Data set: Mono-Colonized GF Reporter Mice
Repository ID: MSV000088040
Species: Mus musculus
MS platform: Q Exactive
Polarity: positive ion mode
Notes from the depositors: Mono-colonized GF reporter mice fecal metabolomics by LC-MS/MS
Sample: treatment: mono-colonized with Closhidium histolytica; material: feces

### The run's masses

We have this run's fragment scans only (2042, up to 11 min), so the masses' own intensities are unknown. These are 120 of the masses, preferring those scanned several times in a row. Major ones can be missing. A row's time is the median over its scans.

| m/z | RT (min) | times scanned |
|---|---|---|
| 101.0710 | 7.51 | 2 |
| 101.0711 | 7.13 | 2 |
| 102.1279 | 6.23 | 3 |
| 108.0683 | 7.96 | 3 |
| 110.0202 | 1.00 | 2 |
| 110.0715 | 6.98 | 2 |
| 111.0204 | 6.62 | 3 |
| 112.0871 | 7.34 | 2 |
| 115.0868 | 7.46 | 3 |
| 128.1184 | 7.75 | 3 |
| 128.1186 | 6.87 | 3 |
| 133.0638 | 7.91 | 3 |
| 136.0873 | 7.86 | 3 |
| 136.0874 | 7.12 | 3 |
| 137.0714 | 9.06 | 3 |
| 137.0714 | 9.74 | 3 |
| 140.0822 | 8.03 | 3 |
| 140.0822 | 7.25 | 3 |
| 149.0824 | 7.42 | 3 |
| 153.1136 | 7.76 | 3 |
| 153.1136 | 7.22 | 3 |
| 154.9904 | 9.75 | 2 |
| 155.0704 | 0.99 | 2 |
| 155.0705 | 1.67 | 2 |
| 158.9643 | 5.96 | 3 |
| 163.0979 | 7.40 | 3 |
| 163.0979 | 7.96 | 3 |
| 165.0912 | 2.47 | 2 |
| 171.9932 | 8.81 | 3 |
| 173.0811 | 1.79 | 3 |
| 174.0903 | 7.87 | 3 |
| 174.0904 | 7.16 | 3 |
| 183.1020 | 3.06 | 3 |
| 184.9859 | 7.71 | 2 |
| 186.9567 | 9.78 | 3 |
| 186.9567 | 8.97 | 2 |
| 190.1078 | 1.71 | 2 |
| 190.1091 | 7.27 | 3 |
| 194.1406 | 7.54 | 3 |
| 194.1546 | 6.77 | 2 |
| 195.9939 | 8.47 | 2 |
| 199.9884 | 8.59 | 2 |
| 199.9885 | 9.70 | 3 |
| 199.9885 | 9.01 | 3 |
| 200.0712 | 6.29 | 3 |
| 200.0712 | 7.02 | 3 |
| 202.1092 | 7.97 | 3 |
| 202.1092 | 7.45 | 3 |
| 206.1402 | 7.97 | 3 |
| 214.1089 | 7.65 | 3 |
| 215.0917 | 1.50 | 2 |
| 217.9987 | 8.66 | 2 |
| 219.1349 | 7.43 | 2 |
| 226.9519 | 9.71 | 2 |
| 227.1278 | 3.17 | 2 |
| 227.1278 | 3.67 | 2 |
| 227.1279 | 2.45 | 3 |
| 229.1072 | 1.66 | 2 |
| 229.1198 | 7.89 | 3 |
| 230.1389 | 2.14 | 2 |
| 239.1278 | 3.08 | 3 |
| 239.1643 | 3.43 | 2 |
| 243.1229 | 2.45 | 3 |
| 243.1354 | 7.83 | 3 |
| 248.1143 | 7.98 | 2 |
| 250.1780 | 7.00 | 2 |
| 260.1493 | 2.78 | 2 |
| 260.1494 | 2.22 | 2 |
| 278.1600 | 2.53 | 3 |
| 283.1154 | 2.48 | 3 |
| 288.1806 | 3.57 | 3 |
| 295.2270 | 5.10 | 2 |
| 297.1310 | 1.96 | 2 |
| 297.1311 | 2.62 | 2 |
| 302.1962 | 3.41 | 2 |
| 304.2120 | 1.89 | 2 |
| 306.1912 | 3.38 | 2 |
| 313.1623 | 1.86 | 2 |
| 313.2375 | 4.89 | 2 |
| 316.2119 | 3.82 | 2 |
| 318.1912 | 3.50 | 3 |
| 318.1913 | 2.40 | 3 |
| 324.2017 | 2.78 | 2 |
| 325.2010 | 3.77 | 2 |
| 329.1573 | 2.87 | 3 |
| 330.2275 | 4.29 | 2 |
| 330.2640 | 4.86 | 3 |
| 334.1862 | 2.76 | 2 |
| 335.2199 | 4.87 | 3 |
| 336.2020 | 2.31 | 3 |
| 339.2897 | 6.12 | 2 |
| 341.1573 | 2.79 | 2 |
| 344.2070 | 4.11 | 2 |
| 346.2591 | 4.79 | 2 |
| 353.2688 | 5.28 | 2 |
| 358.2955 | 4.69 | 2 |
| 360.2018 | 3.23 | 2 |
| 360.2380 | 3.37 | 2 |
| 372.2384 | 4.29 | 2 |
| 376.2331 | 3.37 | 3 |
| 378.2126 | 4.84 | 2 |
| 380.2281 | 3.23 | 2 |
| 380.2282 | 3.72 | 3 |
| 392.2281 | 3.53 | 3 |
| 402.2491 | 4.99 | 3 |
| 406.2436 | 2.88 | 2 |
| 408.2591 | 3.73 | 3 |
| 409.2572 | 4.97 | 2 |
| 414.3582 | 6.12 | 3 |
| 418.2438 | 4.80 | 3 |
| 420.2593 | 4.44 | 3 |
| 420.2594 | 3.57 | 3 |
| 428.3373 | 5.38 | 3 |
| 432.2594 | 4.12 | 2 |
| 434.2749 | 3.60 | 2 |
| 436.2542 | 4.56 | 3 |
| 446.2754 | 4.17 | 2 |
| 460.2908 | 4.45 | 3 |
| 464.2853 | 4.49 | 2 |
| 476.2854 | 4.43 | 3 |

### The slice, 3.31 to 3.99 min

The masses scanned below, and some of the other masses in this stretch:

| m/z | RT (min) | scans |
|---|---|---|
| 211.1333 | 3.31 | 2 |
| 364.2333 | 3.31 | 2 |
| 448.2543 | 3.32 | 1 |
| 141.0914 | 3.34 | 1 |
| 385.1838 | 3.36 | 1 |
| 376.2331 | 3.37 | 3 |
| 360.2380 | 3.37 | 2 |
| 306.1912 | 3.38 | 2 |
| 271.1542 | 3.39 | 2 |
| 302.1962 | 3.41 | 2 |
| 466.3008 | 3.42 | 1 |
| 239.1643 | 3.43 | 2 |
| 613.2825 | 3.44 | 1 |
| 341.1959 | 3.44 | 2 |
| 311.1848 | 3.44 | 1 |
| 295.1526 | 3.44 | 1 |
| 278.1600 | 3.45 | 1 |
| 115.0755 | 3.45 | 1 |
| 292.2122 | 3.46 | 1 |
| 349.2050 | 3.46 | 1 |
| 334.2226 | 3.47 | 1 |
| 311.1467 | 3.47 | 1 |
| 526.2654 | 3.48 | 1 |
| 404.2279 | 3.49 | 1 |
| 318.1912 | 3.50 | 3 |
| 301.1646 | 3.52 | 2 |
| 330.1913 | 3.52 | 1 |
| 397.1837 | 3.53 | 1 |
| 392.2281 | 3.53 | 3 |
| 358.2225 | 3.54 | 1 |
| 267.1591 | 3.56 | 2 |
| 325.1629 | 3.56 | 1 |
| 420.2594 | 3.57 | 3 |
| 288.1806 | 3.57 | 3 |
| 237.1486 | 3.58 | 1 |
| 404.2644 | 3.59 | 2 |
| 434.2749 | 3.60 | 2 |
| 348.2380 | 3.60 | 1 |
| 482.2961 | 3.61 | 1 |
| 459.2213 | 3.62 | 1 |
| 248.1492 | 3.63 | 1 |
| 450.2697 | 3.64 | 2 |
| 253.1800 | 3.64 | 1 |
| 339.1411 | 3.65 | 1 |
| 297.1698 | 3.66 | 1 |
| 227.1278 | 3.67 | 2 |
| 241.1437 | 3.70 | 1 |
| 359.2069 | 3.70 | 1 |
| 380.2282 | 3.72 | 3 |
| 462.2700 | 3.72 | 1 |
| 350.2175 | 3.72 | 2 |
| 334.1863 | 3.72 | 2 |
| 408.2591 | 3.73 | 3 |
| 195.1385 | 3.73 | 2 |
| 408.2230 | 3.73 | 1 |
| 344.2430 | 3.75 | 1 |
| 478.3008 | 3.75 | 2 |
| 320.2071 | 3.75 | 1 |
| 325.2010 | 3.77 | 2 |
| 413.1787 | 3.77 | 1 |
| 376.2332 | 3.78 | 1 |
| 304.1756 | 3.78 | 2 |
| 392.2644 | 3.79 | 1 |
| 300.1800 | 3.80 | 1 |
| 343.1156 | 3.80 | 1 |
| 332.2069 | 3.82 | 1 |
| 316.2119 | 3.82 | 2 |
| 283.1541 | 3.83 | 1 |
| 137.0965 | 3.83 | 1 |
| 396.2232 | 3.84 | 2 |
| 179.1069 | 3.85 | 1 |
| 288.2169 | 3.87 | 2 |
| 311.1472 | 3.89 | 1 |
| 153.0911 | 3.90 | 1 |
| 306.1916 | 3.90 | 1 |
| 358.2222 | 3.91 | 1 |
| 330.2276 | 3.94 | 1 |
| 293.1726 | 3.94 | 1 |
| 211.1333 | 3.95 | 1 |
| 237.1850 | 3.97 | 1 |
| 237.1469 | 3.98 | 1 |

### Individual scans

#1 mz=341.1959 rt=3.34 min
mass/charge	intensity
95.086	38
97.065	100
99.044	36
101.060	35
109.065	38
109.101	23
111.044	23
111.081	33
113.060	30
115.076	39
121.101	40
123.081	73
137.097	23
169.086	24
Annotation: Best ion formula, uncertain: C18H29O6+. (p = 0.80).
Fragment ions: 95.086 C7H11+; 97.065 C6H9O+; 99.044 C5H7O2+; 101.060 C5H9O2+; 109.065 C7H9O+; 109.101 C8H13+; 111.044 C6H7O2+; 111.081 C7H11O+; 113.060 C6H9O2+; 115.076 C6H11O2+; 169.086 C9H13O3+

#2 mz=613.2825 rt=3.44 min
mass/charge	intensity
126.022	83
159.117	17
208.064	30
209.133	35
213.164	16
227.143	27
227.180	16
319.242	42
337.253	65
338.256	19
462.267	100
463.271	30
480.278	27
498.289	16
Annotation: [M+NH4]+ of C26H45NO10S2; a weak lead is 3-Sulfocholyltaurine, CC(CCC(=O)NCCS(=O)(=O)O)C1CCC2C3C(O)CC4CC(OS(=O)(=O)O)CCC4(C)C3CC(O)C12C or something close to it. (p = 0.52). Class: Steroids and steroid derivatives.
Ranked candidates for C26H45NO10S2 [M+NH4]+: 3-Sulfocholyltaurine, CC(CCC(=O)NCCS(=O)(=O)O)C1CCC2C3C(O)CC4CC(OS(=O)(=O)O)CCC4(C)C3CC(O)C12C: 26%; CC(CCC(=O)NCCS(=O)(=O)O)C1CCC2C3C(OS(=O)(=O)O)CC4CC(O)CCC4(C)C3CC(O)C12C: 16%; something else: 58%
Fragment ions: 126.022 C2H8NO3S+; 159.117 C12H15+; 208.064 C7H14NO4S+; 213.164 C16H21+; 227.143 C16H19O+; 227.180 C17H23+

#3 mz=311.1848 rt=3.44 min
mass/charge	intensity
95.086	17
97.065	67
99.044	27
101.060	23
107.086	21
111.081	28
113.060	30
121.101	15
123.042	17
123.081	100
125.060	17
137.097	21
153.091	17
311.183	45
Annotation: Ranked ion formulas (unconfirmed): C17H27O5+ 0.79. If C17H27O5+: assigned ions: 153.091 C9H13O2+, 125.060 C7H9O2+, 113.060 C6H9O2+, 111.081 C7H11O+, 107.086 C8H11+, 101.060 C5H9O2+, 99.044 C5H7O2+, 97.065 C6H9O+, 95.086 C7H11+. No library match. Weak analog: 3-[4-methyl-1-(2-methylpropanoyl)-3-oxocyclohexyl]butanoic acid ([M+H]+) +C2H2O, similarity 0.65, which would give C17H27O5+.

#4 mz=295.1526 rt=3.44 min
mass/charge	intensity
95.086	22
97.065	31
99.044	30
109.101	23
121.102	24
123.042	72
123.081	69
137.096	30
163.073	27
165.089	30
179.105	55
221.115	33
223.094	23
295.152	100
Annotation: Best ion formula, uncertain: C14H24NaO5+. This scan alone may not settle the call. (p = 0.71).
Fragment ions: 95.086 C7H11+; 97.065 C6H9O+; 99.044 C5H7O2+; 109.101 C8H13+; 123.042 C5H8NaO2+; 163.073 C8H12NaO2+; 165.089 C8H14NaO2+; 179.105 C9H16NaO2+; 221.115 C11H18NaO3+; 223.094 C10H16NaO4+; 295.152 C14H24NaO5+ (precursor)

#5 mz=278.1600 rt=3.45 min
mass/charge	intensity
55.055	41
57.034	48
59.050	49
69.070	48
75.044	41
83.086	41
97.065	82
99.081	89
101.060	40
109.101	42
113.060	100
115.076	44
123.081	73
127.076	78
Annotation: Likely formula C12H20O6 ([M+NH4]+, ion C12H24NO6+). (p = 0.85).
Fragment ions: 55.055 C4H7+; 57.034 C3H5O+; 59.050 C3H7O+; 69.070 C5H9+; 75.044 C3H7O2+; 83.086 C6H11+; 97.065 C6H9O+; 99.081 C6H11O+; 101.060 C5H9O2+; 109.101 C8H13+; 113.060 C6H9O2+; 115.076 C6H11O2+; 127.076 C7H11O2+

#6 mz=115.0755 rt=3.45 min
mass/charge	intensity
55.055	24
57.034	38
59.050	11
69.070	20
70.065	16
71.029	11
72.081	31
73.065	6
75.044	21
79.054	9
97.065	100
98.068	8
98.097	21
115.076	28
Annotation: Neutral losses: H2O to 97.065, CH2O2 to 69.070, C2H4O2 to 55.055. Fragments with one fitting formula: 75.044 C3H7O2+, 73.065 C4H9O+, 70.065 C4H8N+, 69.070 C5H9+, 59.050 C3H7O+, 57.034 C3H5O+, 55.055 C4H7+. Commonly read as 70.065 (proline immonium), though other structures fit. No confident formula. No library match.

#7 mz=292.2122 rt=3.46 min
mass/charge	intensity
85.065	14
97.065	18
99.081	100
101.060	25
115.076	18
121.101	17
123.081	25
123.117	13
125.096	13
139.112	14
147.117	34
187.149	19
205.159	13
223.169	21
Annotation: Likely formula C14H26O5 ([M+NH4]+, ion C14H30NO5+). (p = 0.80).
Fragment ions: 85.065 C5H9O+; 97.065 C6H9O+; 99.081 C6H11O+; 101.060 C5H9O2+; 115.076 C6H11O2+; 123.117 C9H15+; 125.096 C8H13O+; 139.112 C9H15O+; 147.117 C11H15+

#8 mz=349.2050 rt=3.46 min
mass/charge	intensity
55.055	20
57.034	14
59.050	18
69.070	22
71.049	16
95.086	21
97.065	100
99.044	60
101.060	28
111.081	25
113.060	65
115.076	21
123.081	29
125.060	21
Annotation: Fragments with one fitting formula: 95.086 C7H11+, 71.049 C4H7O+, 69.070 C5H9+, 59.050 C3H7O+, 57.034 C3H5O+, 55.055 C4H7+. Ranked ion formulas (unconfirmed): C17H33O5S+ 0.23. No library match.

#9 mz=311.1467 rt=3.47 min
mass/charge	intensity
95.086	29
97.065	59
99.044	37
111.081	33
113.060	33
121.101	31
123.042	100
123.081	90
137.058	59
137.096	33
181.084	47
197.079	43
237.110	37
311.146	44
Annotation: Best ion formula, uncertain: C14H24NaO6+. (p = 0.62).
Fragment ions: 95.086 C7H11+; 97.065 C6H9O+; 99.044 C5H7O2+; 111.081 C7H11O+; 113.060 C6H9O2+; 123.042 C5H8NaO2+; 137.058 C6H10NaO2+; 181.084 C8H14NaO3+; 197.079 C8H14NaO4+; 237.110 C11H18NaO4+; 311.146 C14H24NaO6+ (precursor)

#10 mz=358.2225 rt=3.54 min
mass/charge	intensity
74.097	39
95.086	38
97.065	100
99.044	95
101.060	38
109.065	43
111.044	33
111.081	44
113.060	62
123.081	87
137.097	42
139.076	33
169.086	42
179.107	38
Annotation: Best ion formula, uncertain: C18H32NO6+. (p = 0.89).
Fragment ions: 95.086 C7H11+; 97.065 C6H9O+; 99.044 C5H7O2+; 101.060 C5H9O2+; 109.065 C7H9O+; 111.044 C6H7O2+; 111.081 C7H11O+; 113.060 C6H9O2+; 139.076 C8H11O2+; 169.086 C9H13O3+; 179.107 C11H15O2+

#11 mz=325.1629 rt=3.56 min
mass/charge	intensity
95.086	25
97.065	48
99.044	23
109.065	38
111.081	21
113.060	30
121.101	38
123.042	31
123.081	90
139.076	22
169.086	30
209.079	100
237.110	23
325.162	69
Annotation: Fragments with one fitting formula: 109.065 C7H9O+, 95.086 C7H11+. Ranked ion formulas (unconfirmed): C15H26NaO6+ 0.14. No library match.

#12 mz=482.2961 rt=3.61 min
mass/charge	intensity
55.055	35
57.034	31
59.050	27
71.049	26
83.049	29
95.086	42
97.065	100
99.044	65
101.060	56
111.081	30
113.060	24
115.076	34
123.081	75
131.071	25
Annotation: Likely formula C22H40O10 ([M+NH4]+, ion C22H44NO10+). (p = 0.98).
Fragment ions: 55.055 C4H7+; 57.034 C3H5O+; 59.050 C3H7O+; 71.049 C4H7O+; 83.049 C5H7O+; 95.086 C7H11+; 97.065 C6H9O+; 99.044 C5H7O2+; 101.060 C5H9O2+; 111.081 C7H11O+; 113.060 C6H9O2+; 115.076 C6H11O2+; 131.071 C6H11O3+

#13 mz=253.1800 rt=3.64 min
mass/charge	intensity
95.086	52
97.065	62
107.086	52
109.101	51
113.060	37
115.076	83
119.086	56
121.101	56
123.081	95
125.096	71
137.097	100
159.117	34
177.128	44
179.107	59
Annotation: Level 3: related to the [M+H]+ ion of Nootkatone, C=C(C)C1CCC2=CC(=O)CC(C)C2(C)C1, with +H2O2 (+34.0055 Da). So [M+H]+ of C15H24O3. Treat the relationship as a lead only.
Fragment ions: 95.086 C7H11+; 97.065 C6H9O+; 107.086 C8H11+; 109.101 C8H13+; 113.060 C6H9O2+; 115.076 C6H11O2+; 119.086 C9H11+; 125.096 C8H13O+; 159.117 C12H15+; 177.128 C12H17O+; 179.107 C11H15O2+

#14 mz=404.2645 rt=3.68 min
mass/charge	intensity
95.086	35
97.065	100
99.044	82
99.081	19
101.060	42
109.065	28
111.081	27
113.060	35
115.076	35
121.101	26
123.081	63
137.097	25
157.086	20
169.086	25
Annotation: Likely formula C20H34O7 ([M+NH4]+, ion C20H38NO7+). (p = 0.96).
Fragment ions: 95.086 C7H11+; 97.065 C6H9O+; 99.044 C5H7O2+; 99.081 C6H11O+; 101.060 C5H9O2+; 109.065 C7H9O+; 111.081 C7H11O+; 113.060 C6H9O2+; 115.076 C6H11O2+; 157.086 C8H13O3+; 169.086 C9H13O3+

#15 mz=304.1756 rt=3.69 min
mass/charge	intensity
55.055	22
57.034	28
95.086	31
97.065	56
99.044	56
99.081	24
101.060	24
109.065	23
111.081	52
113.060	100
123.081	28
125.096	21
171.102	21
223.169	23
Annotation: Likely formula C14H22O6 ([M+NH4]+, ion C14H26NO6+). (p = 0.92).
Fragment ions: 55.055 C4H7+; 57.034 C3H5O+; 95.086 C7H11+; 97.065 C6H9O+; 99.044 C5H7O2+; 99.081 C6H11O+; 101.060 C5H9O2+; 109.065 C7H9O+; 111.081 C7H11O+; 113.060 C6H9O2+; 125.096 C8H13O+; 171.102 C9H15O3+

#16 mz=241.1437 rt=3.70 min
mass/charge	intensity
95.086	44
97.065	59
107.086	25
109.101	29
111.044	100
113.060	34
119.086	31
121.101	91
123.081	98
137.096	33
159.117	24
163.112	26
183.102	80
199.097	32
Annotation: Likely formula C13H20O4 ([M+H]+, ion C13H21O4+). (p = 0.79).
Fragment ions: 95.086 C7H11+; 97.065 C6H9O+; 107.086 C8H11+; 109.101 C8H13+; 111.044 C6H7O2+; 113.060 C6H9O2+; 119.086 C9H11+; 159.117 C12H15+; 163.112 C11H15O+; 183.102 C10H15O3+; 199.097 C10H15O4+

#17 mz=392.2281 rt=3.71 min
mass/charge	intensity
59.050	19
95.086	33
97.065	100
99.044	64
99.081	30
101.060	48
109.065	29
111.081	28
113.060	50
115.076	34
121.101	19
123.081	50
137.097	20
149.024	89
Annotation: Likely formula C18H30O8 ([M+NH4]+, ion C18H34NO8+). (p = 0.98).
Fragment ions: 59.050 C3H7O+; 95.086 C7H11+; 97.065 C6H9O+; 99.044 C5H7O2+; 99.081 C6H11O+; 101.060 C5H9O2+; 109.065 C7H9O+; 111.081 C7H11O+; 113.060 C6H9O2+; 115.076 C6H11O2+; 149.024 C8H5O3+

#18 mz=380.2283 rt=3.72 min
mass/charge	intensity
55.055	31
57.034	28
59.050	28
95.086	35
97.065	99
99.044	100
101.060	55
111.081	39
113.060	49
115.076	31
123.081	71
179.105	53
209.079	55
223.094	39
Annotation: Likely formula C17H30O8 ([M+NH4]+, ion C17H34NO8+). (p = 0.94).
Fragment ions: 55.055 C4H7+; 57.034 C3H5O+; 59.050 C3H7O+; 95.086 C7H11+; 97.065 C6H9O+; 99.044 C5H7O2+; 101.060 C5H9O2+; 111.081 C7H11O+; 113.060 C6H9O2+; 115.076 C6H11O2+

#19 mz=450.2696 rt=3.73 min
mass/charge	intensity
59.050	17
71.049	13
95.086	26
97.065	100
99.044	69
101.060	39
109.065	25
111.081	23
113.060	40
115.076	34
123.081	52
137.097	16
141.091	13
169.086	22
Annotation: Likely formula C21H36O9 ([M+NH4]+, ion C21H40NO9+). (p = 0.97).
Fragment ions: 59.050 C3H7O+; 71.049 C4H7O+; 95.086 C7H11+; 97.065 C6H9O+; 99.044 C5H7O2+; 101.060 C5H9O2+; 109.065 C7H9O+; 111.081 C7H11O+; 113.060 C6H9O2+; 115.076 C6H11O2+; 141.091 C8H13O2+; 169.086 C9H13O3+

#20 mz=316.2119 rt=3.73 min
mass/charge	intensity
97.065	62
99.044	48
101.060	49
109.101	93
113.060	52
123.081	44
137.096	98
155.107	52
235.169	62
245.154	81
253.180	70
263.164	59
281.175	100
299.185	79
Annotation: Ion formula C16H30NO5+; adduct and structure open. (p = 1.00).
Fragment ions: 97.065 C6H9O+; 99.044 C5H7O2+; 101.060 C5H9O2+; 109.101 C8H13+; 113.060 C6H9O2+; 155.107 C9H15O2+; 235.169 C15H23O2+; 245.154 C16H21O2+; 253.180 C15H25O3+; 263.164 C16H23O3+; 281.175 C16H25O4+; 299.185 C16H27O5+

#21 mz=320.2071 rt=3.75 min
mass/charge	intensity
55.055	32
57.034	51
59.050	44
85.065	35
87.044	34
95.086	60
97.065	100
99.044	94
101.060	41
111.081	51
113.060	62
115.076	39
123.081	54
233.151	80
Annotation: Ion formula C15H30NO6+; adduct and structure open. This ion alone may not settle the call. (p = 0.95).
Fragment ions: 55.055 C4H7+; 57.034 C3H5O+; 59.050 C3H7O+; 85.065 C5H9O+; 87.044 C4H7O2+; 95.086 C7H11+; 97.065 C6H9O+; 99.044 C5H7O2+; 101.060 C5H9O2+; 111.081 C7H11O+; 113.060 C6H9O2+; 115.076 C6H11O2+

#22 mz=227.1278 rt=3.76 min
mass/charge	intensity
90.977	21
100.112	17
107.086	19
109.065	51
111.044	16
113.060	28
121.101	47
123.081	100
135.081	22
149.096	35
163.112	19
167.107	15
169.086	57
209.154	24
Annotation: Likely formula C12H18O4 ([M+H]+, ion C12H19O4+). (p = 0.83).
Fragment ions: 107.086 C8H11+; 109.065 C7H9O+; 111.044 C6H7O2+; 113.060 C6H9O2+; 135.081 C9H11O+; 149.096 C10H13O+; 163.112 C11H15O+; 167.107 C10H15O2+; 169.086 C9H13O3+

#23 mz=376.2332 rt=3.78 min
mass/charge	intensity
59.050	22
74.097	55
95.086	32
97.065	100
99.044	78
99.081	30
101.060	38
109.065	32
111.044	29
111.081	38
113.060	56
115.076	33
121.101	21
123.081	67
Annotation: Ion formula C18H34NO7+; adduct and structure open. (p = 0.98).
Fragment ions: 59.050 C3H7O+; 95.086 C7H11+; 97.065 C6H9O+; 99.044 C5H7O2+; 99.081 C6H11O+; 101.060 C5H9O2+; 109.065 C7H9O+; 111.044 C6H7O2+; 111.081 C7H11O+; 113.060 C6H9O2+; 115.076 C6H11O2+

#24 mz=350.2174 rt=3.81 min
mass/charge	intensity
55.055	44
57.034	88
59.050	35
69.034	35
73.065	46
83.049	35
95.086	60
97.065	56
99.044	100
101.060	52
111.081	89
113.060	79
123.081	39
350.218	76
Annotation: Likely formula C16H28O7 ([M+NH4]+, ion C16H32NO7+). (p = 0.95).
Fragment ions: 55.055 C4H7+; 57.034 C3H5O+; 59.050 C3H7O+; 69.034 C4H5O+; 73.065 C4H9O+; 83.049 C5H7O+; 95.086 C7H11+; 97.065 C6H9O+; 99.044 C5H7O2+; 101.060 C5H9O2+; 111.081 C7H11O+; 113.060 C6H9O2+; 350.218 C16H32NO7+ (precursor)

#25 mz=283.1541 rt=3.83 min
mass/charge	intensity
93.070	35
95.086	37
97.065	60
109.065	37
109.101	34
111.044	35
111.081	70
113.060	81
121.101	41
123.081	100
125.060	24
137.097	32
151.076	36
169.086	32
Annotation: Ion formula C15H23O5+; adduct and structure open. (p = 0.99).
Fragment ions: 93.070 C7H9+; 95.086 C7H11+; 97.065 C6H9O+; 109.065 C7H9O+; 109.101 C8H13+; 111.044 C6H7O2+; 111.081 C7H11O+; 113.060 C6H9O2+; 125.060 C7H9O2+; 151.076 C9H11O2+; 169.086 C9H13O3+

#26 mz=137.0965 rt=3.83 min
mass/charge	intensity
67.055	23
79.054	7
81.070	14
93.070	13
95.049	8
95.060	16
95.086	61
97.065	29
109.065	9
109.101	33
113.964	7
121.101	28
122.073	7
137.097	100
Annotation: Ion formula C9H13O+; adduct and structure open. (p = 1.00).
Fragment ions: 67.055 C5H7+; 79.054 C6H7+; 81.070 C6H9+; 93.070 C7H9+; 95.049 C6H7O+; 95.086 C7H11+; 97.065 C6H9O+; 109.065 C7H9O+; 109.101 C8H13+; 122.073 C8H10O+•

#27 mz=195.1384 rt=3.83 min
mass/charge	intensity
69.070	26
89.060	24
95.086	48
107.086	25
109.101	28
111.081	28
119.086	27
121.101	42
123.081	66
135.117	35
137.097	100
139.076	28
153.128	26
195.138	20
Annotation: Likely formula C12H18O2 ([M+H]+, ion C12H19O2+). (p = 0.88).
Fragment ions: 69.070 C5H9+; 95.086 C7H11+; 107.086 C8H11+; 109.101 C8H13+; 111.081 C7H11O+; 119.086 C9H11+; 135.117 C10H15+; 139.076 C8H11O2+; 153.128 C10H17O+; 195.138 C12H19O2+ (precursor)

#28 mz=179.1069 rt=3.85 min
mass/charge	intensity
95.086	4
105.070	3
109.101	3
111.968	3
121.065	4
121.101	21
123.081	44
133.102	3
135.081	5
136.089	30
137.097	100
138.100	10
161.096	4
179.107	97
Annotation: Ion formula C11H15O2+; adduct and structure open. (p = 1.00).
Fragment ions: 135.081 C9H11O+; 136.089 C9H12O+•; 179.107 C11H15O2+ (precursor)

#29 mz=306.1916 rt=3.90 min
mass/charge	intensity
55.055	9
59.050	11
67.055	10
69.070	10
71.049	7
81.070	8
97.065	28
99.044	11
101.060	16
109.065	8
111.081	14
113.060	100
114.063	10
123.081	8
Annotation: Likely formula C14H24O6 ([M+NH4]+, ion C14H28NO6+). (p = 0.77).
Fragment ions: 55.055 C4H7+; 59.050 C3H7O+; 67.055 C5H7+; 69.070 C5H9+; 71.049 C4H7O+; 81.070 C6H9+; 97.065 C6H9O+; 99.044 C5H7O2+; 101.060 C5H9O2+; 109.065 C7H9O+; 111.081 C7H11O+; 113.060 C6H9O2+

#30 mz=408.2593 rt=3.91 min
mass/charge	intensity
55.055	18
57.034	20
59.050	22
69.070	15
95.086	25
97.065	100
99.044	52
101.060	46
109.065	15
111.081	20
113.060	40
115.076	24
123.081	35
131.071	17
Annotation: Likely formula C19H34O8 ([M+NH4]+, ion C19H38NO8+). (p = 0.96).
Fragment ions: 55.055 C4H7+; 57.034 C3H5O+; 59.050 C3H7O+; 69.070 C5H9+; 95.086 C7H11+; 97.065 C6H9O+; 99.044 C5H7O2+; 101.060 C5H9O2+; 109.065 C7H9O+; 111.081 C7H11O+; 113.060 C6H9O2+; 115.076 C6H11O2+; 131.071 C6H11O3+

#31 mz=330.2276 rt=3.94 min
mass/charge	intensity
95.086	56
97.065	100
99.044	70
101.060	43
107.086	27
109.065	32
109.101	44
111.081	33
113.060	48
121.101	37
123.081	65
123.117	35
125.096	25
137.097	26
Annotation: Likely formula C17H28O5 ([M+NH4]+, ion C17H32NO5+). (p = 0.97).
Fragment ions: 95.086 C7H11+; 97.065 C6H9O+; 99.044 C5H7O2+; 101.060 C5H9O2+; 107.086 C8H11+; 109.065 C7H9O+; 109.101 C8H13+; 111.081 C7H11O+; 113.060 C6H9O2+; 123.117 C9H15+; 125.096 C8H13O+

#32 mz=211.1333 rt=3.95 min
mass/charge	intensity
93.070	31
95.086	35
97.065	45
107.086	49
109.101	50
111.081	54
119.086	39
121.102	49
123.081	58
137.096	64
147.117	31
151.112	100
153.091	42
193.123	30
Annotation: Ion formula C12H19O3+; adduct and structure open. (p = 1.00).
Fragment ions: 93.070 C7H9+; 95.086 C7H11+; 97.065 C6H9O+; 107.086 C8H11+; 109.101 C8H13+; 111.081 C7H11O+; 119.086 C9H11+; 147.117 C11H15+; 151.112 C10H15O+; 153.091 C9H13O2+; 193.123 C12H17O2+

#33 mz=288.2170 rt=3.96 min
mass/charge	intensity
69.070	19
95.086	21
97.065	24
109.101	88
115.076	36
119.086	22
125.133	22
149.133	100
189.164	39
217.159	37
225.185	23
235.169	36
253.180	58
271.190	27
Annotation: Ion formula C15H30NO4+; adduct and structure open. (p = 1.00).
Fragment ions: 69.070 C5H9+; 95.086 C7H11+; 97.065 C6H9O+; 109.101 C8H13+; 115.076 C6H11O2+; 119.086 C9H11+; 125.133 C9H17+; 149.133 C11H17+; 189.164 C14H21+; 217.159 C15H21O+; 225.185 C14H25O2+; 235.169 C15H23O2+; 253.180 C15H25O3+; 271.190 C15H27O4+

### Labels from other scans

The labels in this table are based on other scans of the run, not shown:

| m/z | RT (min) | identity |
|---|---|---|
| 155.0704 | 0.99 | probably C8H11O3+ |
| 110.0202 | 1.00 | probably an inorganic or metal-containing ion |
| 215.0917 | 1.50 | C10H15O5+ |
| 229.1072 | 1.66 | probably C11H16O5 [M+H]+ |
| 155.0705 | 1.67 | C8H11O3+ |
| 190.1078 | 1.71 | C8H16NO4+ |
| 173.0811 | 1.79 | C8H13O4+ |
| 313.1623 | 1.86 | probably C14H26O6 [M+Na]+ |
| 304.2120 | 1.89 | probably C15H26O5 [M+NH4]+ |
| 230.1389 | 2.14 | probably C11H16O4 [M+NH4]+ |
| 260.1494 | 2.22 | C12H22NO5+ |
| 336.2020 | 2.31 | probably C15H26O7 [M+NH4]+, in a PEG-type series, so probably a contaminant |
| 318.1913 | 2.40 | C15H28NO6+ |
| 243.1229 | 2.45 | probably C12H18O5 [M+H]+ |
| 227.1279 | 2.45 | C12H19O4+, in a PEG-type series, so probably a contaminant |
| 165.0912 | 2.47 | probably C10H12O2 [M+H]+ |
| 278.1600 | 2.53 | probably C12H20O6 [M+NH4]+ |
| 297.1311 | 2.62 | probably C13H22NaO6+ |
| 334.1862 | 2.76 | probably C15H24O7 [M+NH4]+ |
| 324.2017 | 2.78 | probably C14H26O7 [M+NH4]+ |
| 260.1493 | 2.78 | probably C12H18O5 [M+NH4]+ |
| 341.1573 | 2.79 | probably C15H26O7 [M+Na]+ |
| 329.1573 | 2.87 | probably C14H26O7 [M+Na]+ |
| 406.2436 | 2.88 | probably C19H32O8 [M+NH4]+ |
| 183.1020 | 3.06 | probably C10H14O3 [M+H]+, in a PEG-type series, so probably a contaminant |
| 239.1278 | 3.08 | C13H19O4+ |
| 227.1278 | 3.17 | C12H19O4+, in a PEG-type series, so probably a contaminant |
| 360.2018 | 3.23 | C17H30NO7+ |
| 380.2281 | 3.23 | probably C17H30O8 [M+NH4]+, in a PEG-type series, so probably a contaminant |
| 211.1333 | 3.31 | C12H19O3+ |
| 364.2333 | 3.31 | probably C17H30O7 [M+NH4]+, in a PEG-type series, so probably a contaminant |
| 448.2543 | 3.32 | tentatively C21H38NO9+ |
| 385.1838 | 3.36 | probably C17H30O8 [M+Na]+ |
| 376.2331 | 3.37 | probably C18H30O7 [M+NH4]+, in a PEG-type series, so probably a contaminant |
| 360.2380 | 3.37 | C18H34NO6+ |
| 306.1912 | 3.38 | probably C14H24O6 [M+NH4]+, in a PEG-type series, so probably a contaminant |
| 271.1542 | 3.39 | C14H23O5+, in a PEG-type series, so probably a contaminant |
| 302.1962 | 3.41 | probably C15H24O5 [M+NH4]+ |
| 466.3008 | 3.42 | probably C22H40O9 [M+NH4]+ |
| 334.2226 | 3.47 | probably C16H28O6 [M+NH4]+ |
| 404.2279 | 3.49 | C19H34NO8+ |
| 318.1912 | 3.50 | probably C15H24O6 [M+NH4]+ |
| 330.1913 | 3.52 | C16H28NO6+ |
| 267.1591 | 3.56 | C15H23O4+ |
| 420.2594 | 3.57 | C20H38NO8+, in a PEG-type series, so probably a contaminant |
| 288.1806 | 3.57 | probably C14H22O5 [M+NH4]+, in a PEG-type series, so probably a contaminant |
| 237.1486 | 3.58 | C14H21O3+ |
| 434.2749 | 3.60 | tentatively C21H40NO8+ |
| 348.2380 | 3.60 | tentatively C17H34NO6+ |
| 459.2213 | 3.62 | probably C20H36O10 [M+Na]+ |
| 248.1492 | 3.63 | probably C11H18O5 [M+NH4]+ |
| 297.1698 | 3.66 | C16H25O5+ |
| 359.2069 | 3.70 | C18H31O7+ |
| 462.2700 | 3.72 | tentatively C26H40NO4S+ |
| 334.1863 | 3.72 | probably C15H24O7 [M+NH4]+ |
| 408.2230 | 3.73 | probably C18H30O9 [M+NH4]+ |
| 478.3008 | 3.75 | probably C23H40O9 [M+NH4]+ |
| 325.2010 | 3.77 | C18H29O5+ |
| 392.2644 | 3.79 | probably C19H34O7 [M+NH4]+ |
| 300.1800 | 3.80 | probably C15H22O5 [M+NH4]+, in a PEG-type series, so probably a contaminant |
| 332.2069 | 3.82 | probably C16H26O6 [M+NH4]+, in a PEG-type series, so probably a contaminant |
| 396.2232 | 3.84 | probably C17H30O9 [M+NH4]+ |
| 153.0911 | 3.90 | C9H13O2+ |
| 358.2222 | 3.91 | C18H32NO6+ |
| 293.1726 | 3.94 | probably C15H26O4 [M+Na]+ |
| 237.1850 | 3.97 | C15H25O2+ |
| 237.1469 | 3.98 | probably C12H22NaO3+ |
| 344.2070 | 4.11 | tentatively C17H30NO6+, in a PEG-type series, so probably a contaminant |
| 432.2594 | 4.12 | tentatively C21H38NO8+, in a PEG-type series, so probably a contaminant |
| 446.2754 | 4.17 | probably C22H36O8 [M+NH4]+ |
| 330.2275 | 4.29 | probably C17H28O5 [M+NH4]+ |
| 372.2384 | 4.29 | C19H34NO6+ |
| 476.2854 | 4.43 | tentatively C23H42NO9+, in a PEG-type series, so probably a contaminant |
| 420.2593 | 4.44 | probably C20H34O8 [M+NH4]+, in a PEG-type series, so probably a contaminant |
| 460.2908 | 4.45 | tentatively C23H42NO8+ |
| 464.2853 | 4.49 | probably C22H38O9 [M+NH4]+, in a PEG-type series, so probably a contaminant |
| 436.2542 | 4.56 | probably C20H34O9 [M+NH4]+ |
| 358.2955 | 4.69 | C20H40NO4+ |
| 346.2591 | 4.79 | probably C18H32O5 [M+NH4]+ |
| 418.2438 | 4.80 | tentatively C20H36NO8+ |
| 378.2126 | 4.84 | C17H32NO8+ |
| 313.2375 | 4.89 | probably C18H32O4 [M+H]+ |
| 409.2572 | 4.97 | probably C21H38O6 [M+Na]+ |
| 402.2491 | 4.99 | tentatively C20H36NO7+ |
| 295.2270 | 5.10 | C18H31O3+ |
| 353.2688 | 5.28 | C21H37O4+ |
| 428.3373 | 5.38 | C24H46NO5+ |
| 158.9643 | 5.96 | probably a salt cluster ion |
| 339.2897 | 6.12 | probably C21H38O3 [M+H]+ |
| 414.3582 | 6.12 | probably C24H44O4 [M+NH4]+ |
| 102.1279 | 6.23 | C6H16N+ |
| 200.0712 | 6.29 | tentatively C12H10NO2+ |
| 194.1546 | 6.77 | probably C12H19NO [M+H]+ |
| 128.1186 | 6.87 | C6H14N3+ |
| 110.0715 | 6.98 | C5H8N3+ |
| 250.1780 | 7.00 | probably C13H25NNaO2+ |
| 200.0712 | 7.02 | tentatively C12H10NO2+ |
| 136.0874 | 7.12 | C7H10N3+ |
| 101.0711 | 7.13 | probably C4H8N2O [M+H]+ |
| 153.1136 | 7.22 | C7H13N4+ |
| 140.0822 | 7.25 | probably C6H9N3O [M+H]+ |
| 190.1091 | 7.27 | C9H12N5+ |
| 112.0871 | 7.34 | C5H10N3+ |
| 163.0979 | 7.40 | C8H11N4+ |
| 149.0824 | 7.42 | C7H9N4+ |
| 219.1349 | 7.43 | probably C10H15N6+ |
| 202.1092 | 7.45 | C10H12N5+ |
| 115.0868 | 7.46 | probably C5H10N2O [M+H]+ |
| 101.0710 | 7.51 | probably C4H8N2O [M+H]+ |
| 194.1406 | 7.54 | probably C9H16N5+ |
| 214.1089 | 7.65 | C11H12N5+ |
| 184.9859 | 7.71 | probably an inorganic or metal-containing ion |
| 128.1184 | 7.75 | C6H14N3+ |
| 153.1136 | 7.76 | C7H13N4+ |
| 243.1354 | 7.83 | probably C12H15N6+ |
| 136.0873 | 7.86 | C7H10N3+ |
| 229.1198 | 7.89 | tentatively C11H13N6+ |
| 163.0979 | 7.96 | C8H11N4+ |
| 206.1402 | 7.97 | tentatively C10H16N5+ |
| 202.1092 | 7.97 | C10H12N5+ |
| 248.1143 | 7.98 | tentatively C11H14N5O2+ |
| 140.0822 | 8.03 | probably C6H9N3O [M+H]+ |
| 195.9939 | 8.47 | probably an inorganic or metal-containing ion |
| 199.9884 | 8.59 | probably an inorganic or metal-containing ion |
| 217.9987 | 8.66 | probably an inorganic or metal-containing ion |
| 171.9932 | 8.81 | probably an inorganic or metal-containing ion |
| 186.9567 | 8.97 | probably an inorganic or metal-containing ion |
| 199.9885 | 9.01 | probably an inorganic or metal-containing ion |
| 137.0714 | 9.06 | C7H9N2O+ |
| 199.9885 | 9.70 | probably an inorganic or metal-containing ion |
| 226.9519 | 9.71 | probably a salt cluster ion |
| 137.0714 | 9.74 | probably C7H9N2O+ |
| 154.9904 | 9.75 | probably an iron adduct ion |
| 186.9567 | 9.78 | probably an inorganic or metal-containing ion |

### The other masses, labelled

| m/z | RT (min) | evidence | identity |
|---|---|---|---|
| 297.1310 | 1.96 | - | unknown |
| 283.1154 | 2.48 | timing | probably [M+Na]+ of the molecule that gives 278.1600 (C12H20O6) |
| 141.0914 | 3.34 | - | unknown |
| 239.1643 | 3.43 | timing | probably [M+H-2H2O]+ of the molecule that gives 292.2122 (C14H26O5) |
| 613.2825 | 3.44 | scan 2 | tentatively 3-Sulfocholyltaurine or an isomer, C26H45NO10S2 [M+NH4]+ |
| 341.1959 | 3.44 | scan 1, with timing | probably [M+H-H2O]+ of the molecule that gives 376.2331 (C18H30O7), in a PEG-type series, so probably a contaminant |
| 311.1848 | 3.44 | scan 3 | unknown |
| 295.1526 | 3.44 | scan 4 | tentatively C14H24NaO5+ |
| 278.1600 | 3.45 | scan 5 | probably C12H20O6 [M+NH4]+ |
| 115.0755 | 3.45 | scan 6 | unknown |
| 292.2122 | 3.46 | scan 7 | probably C14H26O5 [M+NH4]+ |
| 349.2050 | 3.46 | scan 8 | unknown |
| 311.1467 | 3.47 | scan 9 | tentatively C14H24NaO6+ |
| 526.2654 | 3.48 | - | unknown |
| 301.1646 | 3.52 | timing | probably [M+H]+ of the molecule that gives 318.1912 (C15H24O6) |
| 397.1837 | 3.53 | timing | probably [M+Na]+ of the molecule that gives 392.2281 (C18H30O8) |
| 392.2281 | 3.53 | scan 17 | probably C18H30O8 [M+NH4]+ |
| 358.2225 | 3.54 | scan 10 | tentatively C18H32NO6+ |
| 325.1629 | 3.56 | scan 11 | unknown |
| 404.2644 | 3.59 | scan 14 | probably C20H34O7 [M+NH4]+ |
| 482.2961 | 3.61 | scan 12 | probably C22H40O10 [M+NH4]+ |
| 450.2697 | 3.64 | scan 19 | probably C21H36O9 [M+NH4]+ |
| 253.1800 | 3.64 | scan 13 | probably C15H24O3 [M+H]+ |
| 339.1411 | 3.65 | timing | probably [M+Na]+ of the molecule that gives 334.1863 (C15H24O7) |
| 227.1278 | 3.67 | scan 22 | probably C12H18O4 [M+H]+, in a PEG-type series, so probably a contaminant |
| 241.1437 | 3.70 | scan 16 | probably C13H20O4 [M+H]+ |
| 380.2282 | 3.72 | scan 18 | probably C17H30O8 [M+NH4]+ |
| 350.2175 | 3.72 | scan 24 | probably C16H28O7 [M+NH4]+, in a PEG-type series, so probably a contaminant |
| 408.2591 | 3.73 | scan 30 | probably C19H34O8 [M+NH4]+, in a PEG-type series, so probably a contaminant |
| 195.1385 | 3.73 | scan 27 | probably C12H18O2 [M+H]+ |
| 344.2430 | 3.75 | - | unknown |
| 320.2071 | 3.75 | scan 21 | probably C15H30NO6+, in a PEG-type series, so probably a contaminant |
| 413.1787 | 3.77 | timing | probably [M+Na]+ of the molecule that gives 408.2230 (C18H30O9) |
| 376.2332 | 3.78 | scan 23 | C18H34NO7+, in a PEG-type series, so probably a contaminant |
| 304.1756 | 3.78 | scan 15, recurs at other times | probably C14H22O6 [M+NH4]+ (perhaps background, or a peak's tail) |
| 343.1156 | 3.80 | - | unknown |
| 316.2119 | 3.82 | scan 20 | C16H30NO5+, in a PEG-type series, so probably a contaminant |
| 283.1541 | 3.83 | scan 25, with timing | probably [M+H]+ of the molecule that gives 300.1800 (C15H22O5), in a PEG-type series, so probably a contaminant |
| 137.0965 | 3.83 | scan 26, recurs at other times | C9H13O+ (perhaps background, or a peak's tail) |
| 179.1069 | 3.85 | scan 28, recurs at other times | C11H15O2+ (perhaps background, or a peak's tail) |
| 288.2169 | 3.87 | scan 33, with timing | probably [M+NH4]+ of the molecule that gives 293.1726 (C15H26O4) |
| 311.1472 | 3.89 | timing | probably [M+Na]+ of the molecule that gives 306.1916 (C14H24O6), in a PEG-type series, so probably a contaminant |
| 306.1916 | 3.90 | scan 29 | probably C14H24O6 [M+NH4]+, in a PEG-type series, so probably a contaminant |
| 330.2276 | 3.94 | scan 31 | probably C17H28O5 [M+NH4]+ |
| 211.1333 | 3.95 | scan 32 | C12H19O3+ |
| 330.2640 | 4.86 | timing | probably [M+NH4]+ of the molecule that gives 313.2375 (C18H32O4) |
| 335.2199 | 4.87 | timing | probably [M+Na]+ of the molecule that gives 313.2375 (C18H32O4) |
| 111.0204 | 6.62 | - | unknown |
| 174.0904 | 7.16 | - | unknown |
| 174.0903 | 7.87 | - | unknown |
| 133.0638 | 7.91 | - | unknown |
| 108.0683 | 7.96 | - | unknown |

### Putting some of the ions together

- At 2.53 min, 2 masses probably come from one molecule, C12H20O6: 278.1600 [M+NH4]+ and 283.1154 [M+Na]+.
- At 3.37 min, 2 masses probably come from one molecule, C18H30O7, in a PEG-type series, so probably a contaminant: 376.2331 [M+NH4]+ and 341.1959 [M+H-H2O]+.
- At 3.46 min, 2 masses probably come from one molecule, C14H26O5: 292.2122 [M+NH4]+ and 239.1643 [M+H-2H2O]+.
- At 3.50 min, 2 masses probably come from one molecule, C15H24O6: 318.1912 [M+NH4]+ and 301.1646 [M+H]+.
- At 3.53 min, 2 masses probably come from one molecule, C18H30O8: 392.2281 [M+NH4]+ and 397.1837 [M+Na]+.
- At 3.72 min, 2 masses probably come from one molecule, C15H24O7: 334.1863 [M+NH4]+ and 339.1411 [M+Na]+.
- At 3.73 min, 2 masses probably come from one molecule, C18H30O9: 408.2230 [M+NH4]+ and 413.1787 [M+Na]+.
- At 3.80 min, 2 masses probably come from one molecule, C15H22O5, in a PEG-type series, so probably a contaminant: 300.1800 [M+NH4]+ and 283.1541 [M+H]+.
- At 3.90 min, 2 masses probably come from one molecule, C14H24O6, in a PEG-type series, so probably a contaminant: 306.1916 [M+NH4]+ and 311.1472 [M+Na]+.
- At 3.94 min, 2 masses probably come from one molecule, C15H26O4: 293.1726 [M+Na]+ and 288.2169 [M+NH4]+.
- At 4.89 min, 3 masses probably come from one molecule, C18H32O4: 313.2375 [M+H]+, 335.2199 [M+Na]+ and 330.2640 [M+NH4]+.